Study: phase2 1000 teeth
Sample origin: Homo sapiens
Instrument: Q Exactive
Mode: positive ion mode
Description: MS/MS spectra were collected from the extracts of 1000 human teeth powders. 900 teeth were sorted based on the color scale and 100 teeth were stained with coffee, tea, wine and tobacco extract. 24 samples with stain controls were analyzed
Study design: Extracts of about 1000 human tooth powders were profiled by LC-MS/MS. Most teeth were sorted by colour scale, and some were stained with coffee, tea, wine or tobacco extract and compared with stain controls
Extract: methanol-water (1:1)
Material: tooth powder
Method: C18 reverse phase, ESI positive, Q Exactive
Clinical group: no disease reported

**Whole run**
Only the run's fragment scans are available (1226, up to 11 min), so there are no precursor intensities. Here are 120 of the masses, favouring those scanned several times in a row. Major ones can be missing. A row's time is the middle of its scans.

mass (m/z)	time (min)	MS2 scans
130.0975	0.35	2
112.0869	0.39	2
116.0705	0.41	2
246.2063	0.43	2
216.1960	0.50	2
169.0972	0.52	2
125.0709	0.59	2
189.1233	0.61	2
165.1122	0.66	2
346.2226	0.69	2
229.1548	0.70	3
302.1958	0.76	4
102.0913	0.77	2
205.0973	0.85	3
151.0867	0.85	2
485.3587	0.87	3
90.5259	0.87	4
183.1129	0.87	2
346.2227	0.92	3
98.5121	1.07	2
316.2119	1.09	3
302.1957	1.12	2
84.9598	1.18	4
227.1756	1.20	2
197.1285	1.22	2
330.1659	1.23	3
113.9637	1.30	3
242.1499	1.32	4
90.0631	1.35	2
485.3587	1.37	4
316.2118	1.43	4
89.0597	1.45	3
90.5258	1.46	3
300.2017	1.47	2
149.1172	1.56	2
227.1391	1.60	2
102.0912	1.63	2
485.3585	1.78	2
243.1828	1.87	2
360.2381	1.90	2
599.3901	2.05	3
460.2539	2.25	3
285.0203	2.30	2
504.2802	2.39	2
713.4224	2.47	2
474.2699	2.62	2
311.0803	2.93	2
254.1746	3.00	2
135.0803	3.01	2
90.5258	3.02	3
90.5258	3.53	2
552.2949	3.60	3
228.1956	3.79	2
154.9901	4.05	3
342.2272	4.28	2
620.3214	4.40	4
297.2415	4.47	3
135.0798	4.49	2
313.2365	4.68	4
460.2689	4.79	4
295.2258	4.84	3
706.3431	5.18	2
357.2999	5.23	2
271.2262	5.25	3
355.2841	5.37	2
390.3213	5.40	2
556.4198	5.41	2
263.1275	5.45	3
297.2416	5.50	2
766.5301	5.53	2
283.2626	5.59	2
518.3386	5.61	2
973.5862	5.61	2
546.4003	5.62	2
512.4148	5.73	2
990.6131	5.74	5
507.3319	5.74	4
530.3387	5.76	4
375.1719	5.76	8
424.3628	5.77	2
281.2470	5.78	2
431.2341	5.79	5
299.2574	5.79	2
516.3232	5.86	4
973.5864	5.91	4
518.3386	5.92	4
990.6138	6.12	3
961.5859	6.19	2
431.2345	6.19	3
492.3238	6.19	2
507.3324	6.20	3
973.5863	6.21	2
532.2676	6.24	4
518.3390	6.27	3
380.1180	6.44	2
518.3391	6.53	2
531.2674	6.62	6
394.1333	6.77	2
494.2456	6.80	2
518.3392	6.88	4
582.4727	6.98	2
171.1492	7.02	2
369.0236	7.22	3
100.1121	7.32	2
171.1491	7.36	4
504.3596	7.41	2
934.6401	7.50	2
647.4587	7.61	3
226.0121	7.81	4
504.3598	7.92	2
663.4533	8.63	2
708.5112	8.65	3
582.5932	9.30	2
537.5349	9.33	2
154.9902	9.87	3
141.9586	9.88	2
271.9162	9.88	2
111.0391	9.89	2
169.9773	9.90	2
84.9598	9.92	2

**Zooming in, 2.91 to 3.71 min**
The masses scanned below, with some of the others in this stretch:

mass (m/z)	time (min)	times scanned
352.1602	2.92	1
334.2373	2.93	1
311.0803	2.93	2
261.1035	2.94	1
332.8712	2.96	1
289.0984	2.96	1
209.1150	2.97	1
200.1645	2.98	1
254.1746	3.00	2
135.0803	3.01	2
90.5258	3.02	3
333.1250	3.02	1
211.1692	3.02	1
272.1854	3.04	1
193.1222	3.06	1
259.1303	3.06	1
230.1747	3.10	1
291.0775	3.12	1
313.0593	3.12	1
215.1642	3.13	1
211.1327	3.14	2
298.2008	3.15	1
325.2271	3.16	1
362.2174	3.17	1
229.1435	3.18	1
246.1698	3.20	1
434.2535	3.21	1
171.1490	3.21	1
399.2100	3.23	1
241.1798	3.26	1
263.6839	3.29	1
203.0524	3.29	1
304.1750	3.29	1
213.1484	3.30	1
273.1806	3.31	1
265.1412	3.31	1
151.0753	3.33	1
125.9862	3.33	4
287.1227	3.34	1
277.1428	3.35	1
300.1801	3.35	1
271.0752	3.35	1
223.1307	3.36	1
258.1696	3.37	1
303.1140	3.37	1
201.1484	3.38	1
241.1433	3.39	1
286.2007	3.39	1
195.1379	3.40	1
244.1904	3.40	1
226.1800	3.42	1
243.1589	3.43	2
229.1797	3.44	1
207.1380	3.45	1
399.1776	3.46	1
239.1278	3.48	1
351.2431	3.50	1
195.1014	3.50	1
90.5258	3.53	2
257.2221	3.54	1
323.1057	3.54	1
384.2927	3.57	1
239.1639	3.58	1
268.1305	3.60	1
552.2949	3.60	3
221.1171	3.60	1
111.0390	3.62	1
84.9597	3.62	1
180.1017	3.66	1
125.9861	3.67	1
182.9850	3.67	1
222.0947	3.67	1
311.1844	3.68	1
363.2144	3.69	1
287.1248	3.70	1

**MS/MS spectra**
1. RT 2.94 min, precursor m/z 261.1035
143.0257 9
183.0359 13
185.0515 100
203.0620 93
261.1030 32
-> Likely formula C15H17O2P ([M+H]+, ion C15H18O2P+). Estimated probability 0.73. Class: Benzene and substituted derivatives.
Peaks:
- 261.1030 C15H18O2P+ precursor
- 143.0257 C6H8O2P+
Structure candidates for C15H17O2P [M+H]+, most likely first:
- 2-(diphenylphosphoryl)-2-propanol, CC(C)(O)P(=O)(c1ccccc1)c1ccccc1, p=0.06
- 1-diphenylphosphorylpropan-1-ol, CCC(O)P(=O)(c1ccccc1)c1ccccc1, p=0.04
- something else, p=0.90

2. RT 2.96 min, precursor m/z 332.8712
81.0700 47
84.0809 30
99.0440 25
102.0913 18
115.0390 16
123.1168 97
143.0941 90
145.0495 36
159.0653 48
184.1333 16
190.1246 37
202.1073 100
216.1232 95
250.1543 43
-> Fragments with one fitting formula: 123.1168 C9H15+, 115.0390 C5H7O3+, 102.0913 C5H12NO+, 99.0440 C5H7O2+, 84.0809 C5H10N+, 81.0700 C6H9+. Formula: undetermined. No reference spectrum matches.

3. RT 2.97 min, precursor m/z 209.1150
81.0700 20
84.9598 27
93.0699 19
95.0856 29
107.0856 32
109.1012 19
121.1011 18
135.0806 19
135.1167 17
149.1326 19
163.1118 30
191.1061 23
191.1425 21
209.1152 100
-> Tentative composition C10H18NaO3+. Estimated probability 0.88.
Peaks:
- 209.1152 C10H18NaO3+ precursor
- 135.1167 C10H15+
- 135.0806 C9H11O+
- 121.1011 C9H13+
- 109.1012 C8H13+
- 107.0856 C8H11+
- 95.0856 C7H11+
- 93.0699 C7H9+
- 81.0700 C6H9+
Structure candidates for C10H18O3 [M+Na]+, most likely first:
- 10-oxocapric acid, O=CCCCCCCCCC(=O)O, p=0.09
- 9-oxo capric acid, CC(=O)CCCCCCCC(=O)O, p=0.06
- something else, p=0.85

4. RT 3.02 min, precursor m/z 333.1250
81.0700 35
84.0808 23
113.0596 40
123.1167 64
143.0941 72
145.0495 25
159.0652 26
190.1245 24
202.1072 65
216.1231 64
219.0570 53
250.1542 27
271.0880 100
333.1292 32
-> Fragments with one fitting formula: 123.1167 C9H15+, 84.0808 C5H10N+, 81.0700 C6H9+. Formula: undetermined. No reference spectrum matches.

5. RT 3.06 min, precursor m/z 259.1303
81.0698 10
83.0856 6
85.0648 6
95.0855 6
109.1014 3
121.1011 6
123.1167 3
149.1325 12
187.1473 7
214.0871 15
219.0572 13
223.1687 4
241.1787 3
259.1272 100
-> Fragments with one fitting formula: 149.1325 C11H17+, 123.1167 C9H15+, 121.1011 C9H13+, 109.1014 C8H13+, 95.0855 C7H11+, 85.0648 C5H9O+, 83.0856 C6H11+, 81.0698 C6H9+. Formula: undetermined. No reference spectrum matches.

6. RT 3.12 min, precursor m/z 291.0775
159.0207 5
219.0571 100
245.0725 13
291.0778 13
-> Losses from the precursor: CH2O2 to 245.0725. Tentative formulas, best first: C15H16O4P+, score 0.79; C16H16ClO3+, score 0.17. The first would be C15H15O4P as [M+H]+. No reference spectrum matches.

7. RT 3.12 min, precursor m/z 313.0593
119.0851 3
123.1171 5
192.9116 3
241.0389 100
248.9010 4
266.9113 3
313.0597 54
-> Tentative formulas, best first: C10H19O7P2+, score 0.33. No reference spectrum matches.

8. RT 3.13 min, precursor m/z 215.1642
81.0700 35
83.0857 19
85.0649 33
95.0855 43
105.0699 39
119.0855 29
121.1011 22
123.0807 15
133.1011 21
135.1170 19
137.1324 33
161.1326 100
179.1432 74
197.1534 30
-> Likely formula C12H22O3 ([M+H]+, ion C12H23O3+). Estimated probability 0.84.
Peaks:
- 197.1534 C12H21O2+ (H2O lost)
- 179.1432 C12H19O+ (2 H2O lost)
- 161.1326 C12H17+ (3 H2O lost)
- 137.1324 C10H17+ (C2H6O3 lost)
- 135.1170 C10H15+
- 133.1011 C10H13+
- 121.1011 C9H13+
- 119.0855 C9H11+
- 105.0699 C8H9+
- 95.0855 C7H11+
- 85.0649 C5H9O+
- 83.0857 C6H11+
- 81.0700 C6H9+

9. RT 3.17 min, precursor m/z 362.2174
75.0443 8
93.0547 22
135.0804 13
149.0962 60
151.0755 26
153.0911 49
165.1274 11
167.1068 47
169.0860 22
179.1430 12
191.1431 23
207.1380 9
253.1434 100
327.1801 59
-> Likely formula C17H28O7 ([M+NH4]+, ion C17H32NO7+). A better scan would help confirm this. Estimated probability 0.78.
Peaks:
- 327.1801 C17H27O6+ (H2O + NH3 lost)
- 253.1434 C14H21O4+
- 191.1431 C13H19O+
- 179.1430 C12H19O+
- 169.0860 C9H13O3+
- 167.1068 C10H15O2+
- 165.1274 C11H17O+
- 153.0911 C9H13O2+
- 151.0755 C9H11O2+
- 149.0962 C10H13O+
- 135.0804 C9H11O+
- 93.0547 C3H9O3+
- 75.0443 C3H7O2+

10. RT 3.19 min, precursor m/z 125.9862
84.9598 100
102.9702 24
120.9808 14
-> Probably not a sample metabolite as such: calcium adduct ion, CaC3H4NO2+. Estimated probability 0.65.

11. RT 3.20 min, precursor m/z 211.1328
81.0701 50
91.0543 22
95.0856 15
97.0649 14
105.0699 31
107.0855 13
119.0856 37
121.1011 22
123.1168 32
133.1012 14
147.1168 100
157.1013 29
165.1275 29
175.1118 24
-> Tentatively the lipid FA 12:2;O2 (C12H20O4, [M+H-H2O]+). Estimated probability 0.58.
Peaks:
- 175.1118 C12H15O+ (2 H2O lost)
- 165.1275 C11H17O+ (CH2O2 lost)
- 157.1013 C12H13+ (3 H2O lost)
- 147.1168 C11H15+ (CH2O2 + H2O lost)
- 133.1012 C10H13+ (C2H6O3 lost)
- 123.1168 C9H15+ (C3H4O3 lost)
- 121.1011 C9H13+ (C3H6O3 lost)
- 119.0856 C9H11+ (C3H8O3 lost)
- 107.0855 C8H11+
- 105.0699 C8H9+
- 97.0649 C6H9O+
- 95.0856 C7H11+
- 91.0543 C7H7+
- 81.0701 C6H9+

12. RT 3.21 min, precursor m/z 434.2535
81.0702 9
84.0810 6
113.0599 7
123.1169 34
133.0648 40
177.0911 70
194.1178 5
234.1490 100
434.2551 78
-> Tentative formulas, best first: C24H36NO6+, score 0.84. Assuming C24H36NO6+: fragment formulas: 234.1490 C14H20NO2+, 194.1178 C11H16NO2+, 177.0911 C11H13O2+, 133.0648 C9H9O+, 123.1169 C9H15+, 113.0599 C6H9O2+, 81.0702 C6H9+. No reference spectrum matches.

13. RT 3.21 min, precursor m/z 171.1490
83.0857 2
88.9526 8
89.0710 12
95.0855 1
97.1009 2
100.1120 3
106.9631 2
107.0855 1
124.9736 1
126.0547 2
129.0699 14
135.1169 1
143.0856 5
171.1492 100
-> Tentative composition C9H19N2O+.

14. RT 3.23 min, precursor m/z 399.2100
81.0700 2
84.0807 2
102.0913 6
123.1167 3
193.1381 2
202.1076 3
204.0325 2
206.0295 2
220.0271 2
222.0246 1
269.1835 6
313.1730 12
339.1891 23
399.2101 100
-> Likely formula C17H32N2O7 ([M+Na]+, ion C17H32N2NaO7+). Estimated probability 0.87. Class: Carboxylic acids and derivatives.
Peaks:
- 399.2101 C17H32N2NaO7+ precursor
- 339.1891 C15H28N2NaO5+ (C2H4O2 lost)
- 313.1730 C13H26N2NaO5+ (C4H6O2 lost)
- 269.1835 C12H26N2NaO3+
- 206.0295 C6H8NO7+
- 202.1076 C9H16NO4+
- 123.1167 C9H15+
- 102.0913 C5H12NO+
- 84.0807 C5H10N+
- 81.0700 C6H9+

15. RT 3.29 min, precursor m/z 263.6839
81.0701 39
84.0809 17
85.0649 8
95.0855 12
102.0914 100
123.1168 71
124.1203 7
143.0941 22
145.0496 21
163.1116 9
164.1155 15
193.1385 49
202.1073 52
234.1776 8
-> Formula: undetermined. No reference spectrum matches.

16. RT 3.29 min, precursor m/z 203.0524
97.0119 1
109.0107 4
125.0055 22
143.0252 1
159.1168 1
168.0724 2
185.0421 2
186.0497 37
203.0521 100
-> Tentatively Diphenylsulfoxide, [O-][S+](c1ccccc1)c1ccccc1 (C12H10OS, [M+H]+). Estimated probability 0.65. Class: Benzene and substituted derivatives.
Peaks:
- 203.0521 C12H11OS+ precursor
- 186.0497 C12H10S+•
- 185.0421 C12H9S+ (H2O lost)
- 125.0055 C6H5OS+ (C6H6 lost)
- 109.0107 C6H5S+ (C6H6O lost)
Structure candidates for C12H10OS [M+H]+, most likely first:
- Diphenylsulfoxide, [O-][S+](c1ccccc1)c1ccccc1, p=0.65
- something else, p=0.35

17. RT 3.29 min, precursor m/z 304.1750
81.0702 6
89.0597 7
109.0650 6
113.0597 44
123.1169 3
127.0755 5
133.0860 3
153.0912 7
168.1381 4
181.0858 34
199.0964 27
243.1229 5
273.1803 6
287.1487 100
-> Tentative composition C14H26NO6+. Estimated probability 0.62.
Peaks:
- 287.1487 C14H23O6+ (NH3 lost)
- 243.1229 C12H19O5+ (C2H7NO lost)
- 199.0964 C10H15O4+
- 153.0912 C9H13O2+
- 127.0755 C7H11O2+
- 113.0597 C6H9O2+
- 109.0650 C7H9O+
- 89.0597 C4H9O2+
- 81.0702 C6H9+

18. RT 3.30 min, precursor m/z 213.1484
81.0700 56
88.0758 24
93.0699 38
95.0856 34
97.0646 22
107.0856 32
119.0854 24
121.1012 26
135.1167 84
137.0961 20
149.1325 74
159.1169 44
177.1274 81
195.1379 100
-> Likely formula C12H20O3 ([M+H]+, ion C12H21O3+). Estimated probability 0.80.
Peaks:
- 195.1379 C12H19O2+ (H2O lost)
- 177.1274 C12H17O+ (2 H2O lost)
- 159.1169 C12H15+ (3 H2O lost)
- 149.1325 C11H17+ (CH2O2 + H2O lost)
- 137.0961 C9H13O+ (C3H8O2 lost)
- 135.1167 C10H15+ (C2H6O3 lost)
- 121.1012 C9H13+ (C3H8O3 lost)
- 119.0854 C9H11+
- 107.0856 C8H11+
- 97.0646 C6H9O+
- 95.0856 C7H11+
- 93.0699 C7H9+
- 81.0700 C6H9+
Structure candidates, most likely first:
- Dodecanedioic acid, O=C(O)CCCCCCCCCCC(=O)O as [M+H-H2O]+, p=0.17
- oxacyclotridecane-2,9-dione, O=C1CCCCCCC(=O)OCCCC1 as [M+H]+, p=0.05
- something else, p=0.78

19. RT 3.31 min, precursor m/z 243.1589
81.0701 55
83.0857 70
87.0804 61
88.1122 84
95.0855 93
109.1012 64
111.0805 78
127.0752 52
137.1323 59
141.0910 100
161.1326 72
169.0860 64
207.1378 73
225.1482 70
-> Losses from the precursor: H2O to 225.1482, 2 H2O to 207.1378. Fragments with one fitting formula: 141.0910 C8H13O2+, 137.1323 C10H17+, 111.0805 C7H11O+, 109.1012 C8H13+, 95.0855 C7H11+, 88.1122 C5H14N+, 87.0804 C5H11O+, 83.0857 C6H11+, 81.0701 C6H9+. Formula: undetermined. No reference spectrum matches.

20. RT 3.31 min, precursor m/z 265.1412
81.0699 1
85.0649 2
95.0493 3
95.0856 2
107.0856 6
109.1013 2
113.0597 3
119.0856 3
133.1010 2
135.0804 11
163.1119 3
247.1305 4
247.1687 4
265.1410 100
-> Tentative composition C13H22NaO4+. Estimated probability 0.51.
Peaks:
- 265.1410 C13H22NaO4+ precursor
- 247.1305 C13H20NaO3+ (H2O lost)
- 163.1119 C11H15O+
- 135.0804 C9H11O+
- 133.1010 C10H13+
- 119.0856 C9H11+
- 113.0597 C6H9O2+
- 109.1013 C8H13+
- 107.0856 C8H11+
- 95.0856 C7H11+
- 95.0493 C6H7O+
- 85.0649 C5H9O+
- 81.0699 C6H9+

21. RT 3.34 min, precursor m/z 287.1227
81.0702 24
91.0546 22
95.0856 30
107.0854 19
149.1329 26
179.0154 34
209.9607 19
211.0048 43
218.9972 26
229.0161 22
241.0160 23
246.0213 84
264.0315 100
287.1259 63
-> Fragments with one fitting formula: 107.0854 C8H11+, 95.0856 C7H11+, 91.0546 C7H7+, 81.0702 C6H9+. Formula: undetermined. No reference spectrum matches.

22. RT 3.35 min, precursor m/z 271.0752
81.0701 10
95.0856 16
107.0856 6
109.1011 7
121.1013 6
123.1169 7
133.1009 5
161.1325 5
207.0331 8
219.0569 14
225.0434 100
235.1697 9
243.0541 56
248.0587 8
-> Reads as siloxane background ion. A better scan would help confirm this. Estimated probability 0.93.

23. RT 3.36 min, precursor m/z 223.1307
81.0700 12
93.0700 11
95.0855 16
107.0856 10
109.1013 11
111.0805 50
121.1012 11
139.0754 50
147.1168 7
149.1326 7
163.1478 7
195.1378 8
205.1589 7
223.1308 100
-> Likely formula C11H20O3 ([M+Na]+, ion C11H20NaO3+). Another ion of the same compound would help confirm this. Estimated probability 0.83.
Peaks:
- 223.1308 C11H20NaO3+ precursor
- 149.1326 C11H17+
- 147.1168 C11H15+
- 139.0754 C8H11O2+
- 121.1012 C9H13+
- 111.0805 C7H11O+
- 109.1013 C8H13+
- 107.0856 C8H11+
- 95.0855 C7H11+
- 93.0700 C7H9+
- 81.0700 C6H9+

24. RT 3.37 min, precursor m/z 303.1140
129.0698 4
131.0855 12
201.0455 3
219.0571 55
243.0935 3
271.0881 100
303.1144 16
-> Losses from the precursor: CH4O to 271.0881. Fragments with one fitting formula: 131.0855 C10H11+. Tentative formulas, best first: C18H20ClO2+, score 0.45; C17H20O3P+, score 0.27. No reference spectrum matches.

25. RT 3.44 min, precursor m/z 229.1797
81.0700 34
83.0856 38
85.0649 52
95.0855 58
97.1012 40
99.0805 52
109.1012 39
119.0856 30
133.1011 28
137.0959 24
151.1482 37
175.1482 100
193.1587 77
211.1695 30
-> Composition C13H25O3+; not identified further. Estimated probability 1.00.
Peaks:
- 211.1695 C13H23O2+ (H2O lost)
- 193.1587 C13H21O+ (2 H2O lost)
- 175.1482 C13H19+ (3 H2O lost)
- 151.1482 C11H19+ (C2H6O3 lost)
- 133.1011 C10H13+
- 119.0856 C9H11+
- 109.1012 C8H13+
- 99.0805 C6H11O+
- 97.1012 C7H13+
- 95.0855 C7H11+
- 85.0649 C5H9O+
- 83.0856 C6H11+
- 81.0700 C6H9+

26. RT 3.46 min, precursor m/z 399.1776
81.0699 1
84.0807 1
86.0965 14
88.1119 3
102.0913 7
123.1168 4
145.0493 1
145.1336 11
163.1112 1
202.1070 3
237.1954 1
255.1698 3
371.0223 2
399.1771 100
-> Fragments with one fitting formula: 145.1336 C7H17N2O+, 123.1168 C9H15+, 102.0913 C5H12NO+, 88.1119 C5H14N+, 86.0965 C5H12N+, 84.0807 C5H10N+, 81.0699 C6H9+. Tentative formulas, best first: C19H23N6O4+, score 0.13. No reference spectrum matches.

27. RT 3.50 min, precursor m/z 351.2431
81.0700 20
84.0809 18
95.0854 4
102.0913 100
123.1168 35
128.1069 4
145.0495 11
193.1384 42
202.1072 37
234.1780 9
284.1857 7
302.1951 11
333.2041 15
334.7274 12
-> Fragments with one fitting formula: 123.1168 C9H15+, 102.0913 C5H12NO+, 84.0809 C5H10N+, 81.0700 C6H9+. Formula: undetermined. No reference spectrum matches.

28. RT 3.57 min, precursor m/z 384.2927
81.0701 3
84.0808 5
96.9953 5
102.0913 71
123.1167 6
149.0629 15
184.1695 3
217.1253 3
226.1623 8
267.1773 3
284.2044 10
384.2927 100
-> Fragments with one fitting formula: 123.1167 C9H15+, 102.0913 C5H12NO+, 84.0808 C5H10N+. Tentative formulas, best first: C22H42NO2S+, score 0.31. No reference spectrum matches.

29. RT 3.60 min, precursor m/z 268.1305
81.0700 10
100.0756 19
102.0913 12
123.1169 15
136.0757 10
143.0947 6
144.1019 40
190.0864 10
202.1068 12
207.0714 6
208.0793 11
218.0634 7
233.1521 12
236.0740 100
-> Fragments with one fitting formula: 144.1019 C7H14NO2+, 136.0757 C8H10NO+, 123.1169 C9H15+, 81.0700 C6H9+. Formula: undetermined. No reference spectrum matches.

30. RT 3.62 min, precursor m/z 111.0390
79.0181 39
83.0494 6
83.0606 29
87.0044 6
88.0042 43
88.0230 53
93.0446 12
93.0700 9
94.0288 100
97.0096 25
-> Formula: undetermined. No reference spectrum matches.

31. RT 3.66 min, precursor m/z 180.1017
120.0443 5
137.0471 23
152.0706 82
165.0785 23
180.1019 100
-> Tentatively ethyl 4-(methylamino)benzoate, CCOC(=O)c1ccc(NC)cc1 (C10H13NO2, [M+H]+). Estimated probability 0.54. Class: Benzene and substituted derivatives.
Peaks:
- 180.1019 C10H14NO2+ precursor
- 165.0785 C9H11NO2+•
- 152.0706 C8H10NO2+ (C2H4 lost)
- 137.0471 C7H7NO2+•
- 120.0443 C7H6NO+ (C3H8O lost)
Structure candidates for C10H13NO2 [M+H]+, most likely first:
- ethyl 4-(methylamino)benzoate, CCOC(=O)c1ccc(NC)cc1, p=0.54
- something else, p=0.46

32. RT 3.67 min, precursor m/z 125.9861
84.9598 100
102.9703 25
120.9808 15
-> Probably not a sample metabolite as such: calcium adduct ion, CaC3H4NO2+. Estimated probability 0.65.

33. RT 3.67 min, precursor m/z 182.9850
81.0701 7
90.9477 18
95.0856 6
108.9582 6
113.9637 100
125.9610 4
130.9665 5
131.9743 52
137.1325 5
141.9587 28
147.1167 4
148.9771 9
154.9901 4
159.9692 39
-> Reads as inorganic or metal-containing ion. Estimated probability 0.80.

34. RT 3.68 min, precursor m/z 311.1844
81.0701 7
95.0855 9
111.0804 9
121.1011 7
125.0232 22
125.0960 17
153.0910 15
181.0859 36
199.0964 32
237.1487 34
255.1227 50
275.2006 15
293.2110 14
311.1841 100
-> Tentative composition C17H27O5+. Another ion of the same compound would help confirm this. Estimated probability 0.80.
Peaks:
- 311.1841 C17H27O5+ precursor
- 255.1227 C13H19O5+ (C4H8 lost)
- 237.1487 C14H21O3+ (C3H6O2 lost)
- 199.0964 C10H15O4+
- 181.0859 C10H13O3+
- 153.0910 C9H13O2+
- 125.0960 C8H13O+
- 125.0232 C6H5O3+
- 121.1011 C9H13+
- 111.0804 C7H11O+
- 95.0855 C7H11+
- 81.0701 C6H9+

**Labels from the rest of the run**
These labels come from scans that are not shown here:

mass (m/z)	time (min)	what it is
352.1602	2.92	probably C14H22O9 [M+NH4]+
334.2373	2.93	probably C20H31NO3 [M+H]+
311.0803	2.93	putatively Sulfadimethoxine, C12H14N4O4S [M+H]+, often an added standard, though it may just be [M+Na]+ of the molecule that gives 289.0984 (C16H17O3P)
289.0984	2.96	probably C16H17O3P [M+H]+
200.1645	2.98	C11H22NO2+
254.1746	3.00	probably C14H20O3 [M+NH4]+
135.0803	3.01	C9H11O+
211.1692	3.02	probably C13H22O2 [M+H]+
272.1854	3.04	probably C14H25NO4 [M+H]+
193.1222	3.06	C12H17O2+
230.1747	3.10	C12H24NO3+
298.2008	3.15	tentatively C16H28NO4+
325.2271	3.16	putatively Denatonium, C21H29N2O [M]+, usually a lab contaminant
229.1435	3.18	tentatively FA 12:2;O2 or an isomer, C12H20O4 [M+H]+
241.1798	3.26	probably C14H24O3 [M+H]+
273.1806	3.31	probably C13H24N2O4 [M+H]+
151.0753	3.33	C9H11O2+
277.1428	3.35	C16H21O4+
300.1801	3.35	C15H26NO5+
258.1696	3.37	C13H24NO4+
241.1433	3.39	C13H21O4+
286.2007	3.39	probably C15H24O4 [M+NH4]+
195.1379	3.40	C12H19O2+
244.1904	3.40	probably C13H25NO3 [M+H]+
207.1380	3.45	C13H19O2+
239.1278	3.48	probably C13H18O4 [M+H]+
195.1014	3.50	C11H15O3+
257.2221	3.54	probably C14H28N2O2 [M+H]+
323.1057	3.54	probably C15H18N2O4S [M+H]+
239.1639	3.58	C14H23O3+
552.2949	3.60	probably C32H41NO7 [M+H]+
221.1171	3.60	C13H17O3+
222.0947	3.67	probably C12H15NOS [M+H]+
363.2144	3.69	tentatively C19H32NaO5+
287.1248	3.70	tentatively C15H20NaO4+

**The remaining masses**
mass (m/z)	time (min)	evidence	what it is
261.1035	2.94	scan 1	probably C15H17O2P [M+H]+
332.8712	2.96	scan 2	unassigned
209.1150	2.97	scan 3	tentatively C10H18NaO3+
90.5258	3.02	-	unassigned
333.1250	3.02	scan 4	unassigned
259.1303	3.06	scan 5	unassigned
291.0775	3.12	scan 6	unassigned
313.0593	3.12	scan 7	unassigned
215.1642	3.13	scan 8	probably C12H22O3 [M+H]+
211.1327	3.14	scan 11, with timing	probably [M+H-H2O]+ of the molecule that gives 229.1435 (tentatively FA 12:2;O2 or an isomer)
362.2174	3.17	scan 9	probably C17H28O7 [M+NH4]+
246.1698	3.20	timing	probably [M+NH4]+ of the molecule that gives 229.1435 (tentatively FA 12:2;O2 or an isomer)
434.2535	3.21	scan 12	unassigned
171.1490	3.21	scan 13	tentatively C9H19N2O+
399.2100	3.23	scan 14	probably C17H32N2O7 [M+Na]+
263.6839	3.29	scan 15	unassigned
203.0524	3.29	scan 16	tentatively Diphenylsulfoxide, C12H10OS [M+H]+, usually a lab contaminant
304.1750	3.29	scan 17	tentatively C14H26NO6+
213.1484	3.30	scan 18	probably C12H20O3 [M+H]+
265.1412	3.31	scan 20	tentatively C13H22NaO4+
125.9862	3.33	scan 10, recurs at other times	probably a calcium adduct ion (perhaps background, or a peak's tail)
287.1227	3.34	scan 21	unassigned
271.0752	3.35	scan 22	probably a siloxane background ion
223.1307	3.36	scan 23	probably C11H20O3 [M+Na]+
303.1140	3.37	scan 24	unassigned
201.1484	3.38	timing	probably [M+H]+ of the molecule that gives 223.1307 (C11H20O3)
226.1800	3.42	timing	probably [M+H-H2O]+ of the molecule that gives 244.1904 (C13H25NO3)
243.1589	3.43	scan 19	unassigned
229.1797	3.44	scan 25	C13H25O3+
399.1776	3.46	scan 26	unassigned
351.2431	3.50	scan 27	unassigned
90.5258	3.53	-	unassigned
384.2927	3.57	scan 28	unassigned
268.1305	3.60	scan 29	unassigned
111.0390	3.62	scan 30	unassigned
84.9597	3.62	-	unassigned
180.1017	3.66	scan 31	tentatively ethyl 4-(methylamino)benzoate, C10H13NO2 [M+H]+
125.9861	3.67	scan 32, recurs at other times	probably a calcium adduct ion (perhaps background, or a peak's tail)
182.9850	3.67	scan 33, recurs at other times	probably an inorganic or metal-containing ion (perhaps background, or a peak's tail)
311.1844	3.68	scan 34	tentatively C17H27O5+

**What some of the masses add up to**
- At 3.18 min, 3 masses probably come from one molecule, tentatively FA 12:2;O2 or an isomer (C12H20O4): 229.1435 [M+H]+, 246.1698 [M+NH4]+ and 211.1327 [M+H-H2O]+.
- At 3.36 min, 2 masses probably come from one molecule, C11H20O3: 223.1307 [M+Na]+ and 201.1484 [M+H]+.
- At 3.40 min, 2 masses probably come from one molecule, C13H25NO3: 244.1904 [M+H]+ and 226.1800 [M+H-H2O]+.